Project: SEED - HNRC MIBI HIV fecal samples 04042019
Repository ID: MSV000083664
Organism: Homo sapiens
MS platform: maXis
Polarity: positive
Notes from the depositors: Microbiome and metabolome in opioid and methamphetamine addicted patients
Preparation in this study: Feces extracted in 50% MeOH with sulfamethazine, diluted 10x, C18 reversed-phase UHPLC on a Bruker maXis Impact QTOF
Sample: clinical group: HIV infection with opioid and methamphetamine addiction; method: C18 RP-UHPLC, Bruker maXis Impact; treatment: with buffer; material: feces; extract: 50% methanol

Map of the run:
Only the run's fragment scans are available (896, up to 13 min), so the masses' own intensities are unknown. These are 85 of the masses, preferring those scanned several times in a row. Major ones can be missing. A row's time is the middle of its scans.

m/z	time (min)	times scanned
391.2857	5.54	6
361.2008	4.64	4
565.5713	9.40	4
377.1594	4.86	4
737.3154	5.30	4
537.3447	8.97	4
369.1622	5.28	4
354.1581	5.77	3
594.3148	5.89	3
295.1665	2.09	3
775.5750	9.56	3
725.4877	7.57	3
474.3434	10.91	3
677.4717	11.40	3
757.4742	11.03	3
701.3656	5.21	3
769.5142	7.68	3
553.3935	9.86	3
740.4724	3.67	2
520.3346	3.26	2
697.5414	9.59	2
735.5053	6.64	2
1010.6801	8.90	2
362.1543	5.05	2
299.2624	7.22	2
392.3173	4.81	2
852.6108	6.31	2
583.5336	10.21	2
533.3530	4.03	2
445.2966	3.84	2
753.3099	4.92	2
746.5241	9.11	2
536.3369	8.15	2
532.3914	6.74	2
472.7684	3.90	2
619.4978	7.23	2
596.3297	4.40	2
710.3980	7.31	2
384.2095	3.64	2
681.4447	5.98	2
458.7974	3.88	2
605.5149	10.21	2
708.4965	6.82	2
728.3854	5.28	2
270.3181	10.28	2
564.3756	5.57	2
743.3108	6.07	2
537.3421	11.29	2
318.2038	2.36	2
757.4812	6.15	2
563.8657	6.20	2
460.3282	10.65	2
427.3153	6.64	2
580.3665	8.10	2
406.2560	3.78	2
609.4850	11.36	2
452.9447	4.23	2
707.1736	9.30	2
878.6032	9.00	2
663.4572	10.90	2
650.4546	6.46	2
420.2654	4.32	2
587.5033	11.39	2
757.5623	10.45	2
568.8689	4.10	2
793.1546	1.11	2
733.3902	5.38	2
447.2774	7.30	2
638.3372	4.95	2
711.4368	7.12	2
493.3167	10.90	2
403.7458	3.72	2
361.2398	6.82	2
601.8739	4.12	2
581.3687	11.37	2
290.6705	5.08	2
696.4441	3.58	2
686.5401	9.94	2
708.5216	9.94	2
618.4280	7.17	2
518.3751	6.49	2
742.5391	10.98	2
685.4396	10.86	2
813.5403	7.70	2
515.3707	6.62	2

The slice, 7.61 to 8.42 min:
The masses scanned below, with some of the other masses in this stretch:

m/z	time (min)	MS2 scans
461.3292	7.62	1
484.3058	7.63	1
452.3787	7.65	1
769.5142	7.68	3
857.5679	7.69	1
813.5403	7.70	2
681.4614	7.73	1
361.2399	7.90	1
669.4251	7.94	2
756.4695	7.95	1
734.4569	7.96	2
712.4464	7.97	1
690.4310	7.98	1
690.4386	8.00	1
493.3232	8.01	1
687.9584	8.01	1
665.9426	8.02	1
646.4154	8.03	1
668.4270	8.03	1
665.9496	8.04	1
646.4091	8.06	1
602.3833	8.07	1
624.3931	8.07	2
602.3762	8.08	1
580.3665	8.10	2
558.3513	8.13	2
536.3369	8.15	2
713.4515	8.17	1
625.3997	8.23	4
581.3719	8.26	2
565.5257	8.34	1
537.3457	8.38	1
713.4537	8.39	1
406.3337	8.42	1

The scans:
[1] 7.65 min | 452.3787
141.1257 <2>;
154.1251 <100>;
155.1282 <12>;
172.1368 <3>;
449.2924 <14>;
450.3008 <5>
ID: Formula candidates: C27H50NO4+ 0.13.

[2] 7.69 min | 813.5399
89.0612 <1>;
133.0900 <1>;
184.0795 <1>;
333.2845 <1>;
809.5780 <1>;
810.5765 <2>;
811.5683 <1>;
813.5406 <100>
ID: Tentative composition C42H78NaO13+. This ion alone may not settle the call.

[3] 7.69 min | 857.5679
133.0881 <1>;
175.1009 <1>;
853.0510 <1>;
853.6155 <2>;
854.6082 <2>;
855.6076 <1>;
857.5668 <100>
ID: Tentative composition C44H82NaO14+. This ion alone may not settle the call.

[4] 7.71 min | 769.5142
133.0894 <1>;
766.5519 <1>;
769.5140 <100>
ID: Tentative composition C40H74NaO12+. This ion alone may not settle the call.

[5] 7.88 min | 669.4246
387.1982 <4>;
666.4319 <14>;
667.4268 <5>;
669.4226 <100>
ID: Tentative composition C34H62NaO11+. This ion alone may not settle the call.

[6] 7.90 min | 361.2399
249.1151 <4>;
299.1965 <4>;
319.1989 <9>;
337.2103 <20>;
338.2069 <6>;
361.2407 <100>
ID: Tentative composition C22H33O4+. A better scan would help confirm this.

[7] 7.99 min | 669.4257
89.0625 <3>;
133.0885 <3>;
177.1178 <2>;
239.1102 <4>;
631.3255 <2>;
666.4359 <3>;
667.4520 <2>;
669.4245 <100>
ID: Tentative composition C36H62NO8S+. The selected precursor is its M+1 isotope peak.

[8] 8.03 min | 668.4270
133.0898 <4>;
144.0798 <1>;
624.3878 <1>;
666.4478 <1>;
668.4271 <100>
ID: Tentative composition C36H62NO8S+. A better scan would help confirm this.

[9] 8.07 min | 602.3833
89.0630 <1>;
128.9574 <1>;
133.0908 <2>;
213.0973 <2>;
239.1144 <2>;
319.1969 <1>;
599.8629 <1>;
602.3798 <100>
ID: Tentative composition C27H56NO13+. A better scan would help confirm this.
Peak assignments:
- 602.3798 = C27H56NO13+ precursor
- 239.1144 = C9H19O7+
- 213.0973 = C7H17O7+

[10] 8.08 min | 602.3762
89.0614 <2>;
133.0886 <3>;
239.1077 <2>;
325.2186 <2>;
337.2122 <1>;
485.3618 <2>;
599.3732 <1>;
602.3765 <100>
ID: Tentative composition C27H56NO13+. A better scan would help confirm this.
Peak assignments:
- 602.3765 = C27H56NO13+ precursor
- 325.2186 = C22H29O2+
- 239.1077 = C16H15O2+
- 133.0886 = C6H13O3+
- 89.0614 = C4H9O2+

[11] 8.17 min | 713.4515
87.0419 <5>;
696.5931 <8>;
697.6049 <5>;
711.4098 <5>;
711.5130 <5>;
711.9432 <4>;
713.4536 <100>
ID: Tentative composition C36H66NaO12+. This ion alone may not settle the call.

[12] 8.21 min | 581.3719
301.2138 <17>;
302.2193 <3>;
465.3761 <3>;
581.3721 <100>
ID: Ion C30H54NaO9+, likely [M+Na]+ of C30H54O9; structure open. This ion alone may not settle the call.
Peak assignments:
- 581.3721 = C30H54NaO9+ precursor
- 301.2138 = C18H30NaO2+

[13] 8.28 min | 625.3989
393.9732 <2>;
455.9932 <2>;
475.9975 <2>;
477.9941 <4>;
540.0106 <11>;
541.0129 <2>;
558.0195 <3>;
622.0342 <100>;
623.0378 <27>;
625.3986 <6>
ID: Tentative composition C34H57O10+. The call may need more than this one scan. Some main peaks are unassigned, so the spectrum may be mixed.

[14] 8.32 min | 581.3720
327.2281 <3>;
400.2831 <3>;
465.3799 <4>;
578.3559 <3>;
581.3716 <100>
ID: Tentative composition C30H54NaO9+. This ion alone may not settle the call.

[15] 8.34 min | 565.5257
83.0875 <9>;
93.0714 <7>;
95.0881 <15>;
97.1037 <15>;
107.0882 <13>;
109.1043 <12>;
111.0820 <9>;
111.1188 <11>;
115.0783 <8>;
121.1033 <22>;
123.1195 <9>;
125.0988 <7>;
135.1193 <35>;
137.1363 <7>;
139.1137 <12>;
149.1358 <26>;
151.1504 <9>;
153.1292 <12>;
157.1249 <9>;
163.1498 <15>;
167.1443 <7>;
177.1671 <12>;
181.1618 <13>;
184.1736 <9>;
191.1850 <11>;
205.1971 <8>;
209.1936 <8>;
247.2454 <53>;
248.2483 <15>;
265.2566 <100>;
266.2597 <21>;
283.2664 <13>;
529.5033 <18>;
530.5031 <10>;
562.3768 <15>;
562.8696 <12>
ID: Composition C36H69O4+; not identified further. A better scan would help confirm this.
Peak assignments:
- 529.5033 = C36H65O2+ (loss of 2 H2O)
- 283.2664 = C18H35O2+
- 265.2566 = C18H33O+
- 247.2454 = C18H31+
- 209.1936 = C14H25O+
- 205.1971 = C15H25+
- 181.1618 = C12H21O+
- 177.1671 = C13H21+
- 167.1443 = C11H19O+
- 163.1498 = C12H19+
- 157.1249 = C9H17O2+
- 153.1292 = C10H17O+
- 151.1504 = C11H19+
- 139.1137 = C9H15O+
- 135.1193 = C10H15+
- 125.0988 = C8H13O+
- 123.1195 = C9H15+
- 121.1033 = C9H13+
- 111.1188 = C8H15+
- 111.0820 = C7H11O+
- 93.0714 = C7H9+
- 83.0875 = C6H11+

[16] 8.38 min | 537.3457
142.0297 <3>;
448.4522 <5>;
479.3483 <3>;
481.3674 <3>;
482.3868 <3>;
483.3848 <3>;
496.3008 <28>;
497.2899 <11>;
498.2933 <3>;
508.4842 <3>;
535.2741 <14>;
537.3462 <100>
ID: Tentative composition C28H50NaO8+. This ion alone may not settle the call.

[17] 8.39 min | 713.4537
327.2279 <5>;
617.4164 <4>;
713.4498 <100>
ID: Tentative composition C36H66NaO12+. This ion alone may not settle the call.

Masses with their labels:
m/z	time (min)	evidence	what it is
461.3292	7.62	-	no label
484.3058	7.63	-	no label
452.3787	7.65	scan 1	no label
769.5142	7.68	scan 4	tentatively C40H74NaO12+, in a PEG-type series, so probably a contaminant
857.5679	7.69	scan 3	tentatively C44H82NaO14+, in a PEG-type series, so probably a contaminant
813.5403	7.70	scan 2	tentatively C42H78NaO13+, in a PEG-type series, so probably a contaminant
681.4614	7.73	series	probably an ethoxylated polymer, in a series 44.026 Da apart in neutral mass
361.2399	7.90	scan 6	tentatively C22H33O4+, in a PEG-type series, so probably a contaminant
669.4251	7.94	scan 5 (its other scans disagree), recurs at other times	tentatively C34H62NaO11+ (perhaps background, or a peak's tail)
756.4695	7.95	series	probably an ethoxylated polymer, in a series 44.026 Da apart in neutral mass
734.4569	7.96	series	probably an ethoxylated polymer, in a series 44.026 Da apart in neutral mass
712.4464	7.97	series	probably an ethoxylated polymer, in a series 44.026 Da apart in neutral mass
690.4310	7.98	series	probably an ethoxylated polymer, in a series 44.026 Da apart in neutral mass
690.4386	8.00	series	probably an ethoxylated polymer, in a series 44.026 Da apart in neutral mass
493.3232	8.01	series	probably an ethoxylated polymer, in a series 44.026 Da apart in neutral mass
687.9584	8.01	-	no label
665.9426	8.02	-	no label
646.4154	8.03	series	probably an ethoxylated polymer, in a series 44.026 Da apart in neutral mass
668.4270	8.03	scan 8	tentatively C36H62NO8S+, in a PEG-type series, so probably a contaminant
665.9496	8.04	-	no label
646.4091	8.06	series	probably an ethoxylated polymer, in a series 44.026 Da apart in neutral mass
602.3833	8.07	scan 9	tentatively C27H56NO13+, in a PEG-type series, so probably a contaminant
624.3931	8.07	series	probably an ethoxylated polymer, in a series 44.026 Da apart in neutral mass
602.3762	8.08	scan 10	tentatively C27H56NO13+, in a PEG-type series, so probably a contaminant
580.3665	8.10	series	probably an ethoxylated polymer, in a series 44.026 Da apart in neutral mass
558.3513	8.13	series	probably an ethoxylated polymer, in a series 44.026 Da apart in neutral mass
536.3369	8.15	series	probably an ethoxylated polymer, in a series 44.026 Da apart in neutral mass
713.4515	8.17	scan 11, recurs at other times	tentatively C36H66NaO12+ (perhaps background, or a peak's tail)
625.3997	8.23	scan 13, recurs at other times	tentatively C34H57O10+ (the spectrum may be mixed) (perhaps background, or a peak's tail)
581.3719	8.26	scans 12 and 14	probably C30H54O9 [M+Na]+, in a PEG-type series, so probably a contaminant
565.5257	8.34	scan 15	probably C36H69O4+
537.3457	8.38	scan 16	tentatively C28H50NaO8+, in a PEG-type series, so probably a contaminant
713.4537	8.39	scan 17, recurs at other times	tentatively C36H66NaO12+ (perhaps background, or a peak's tail)
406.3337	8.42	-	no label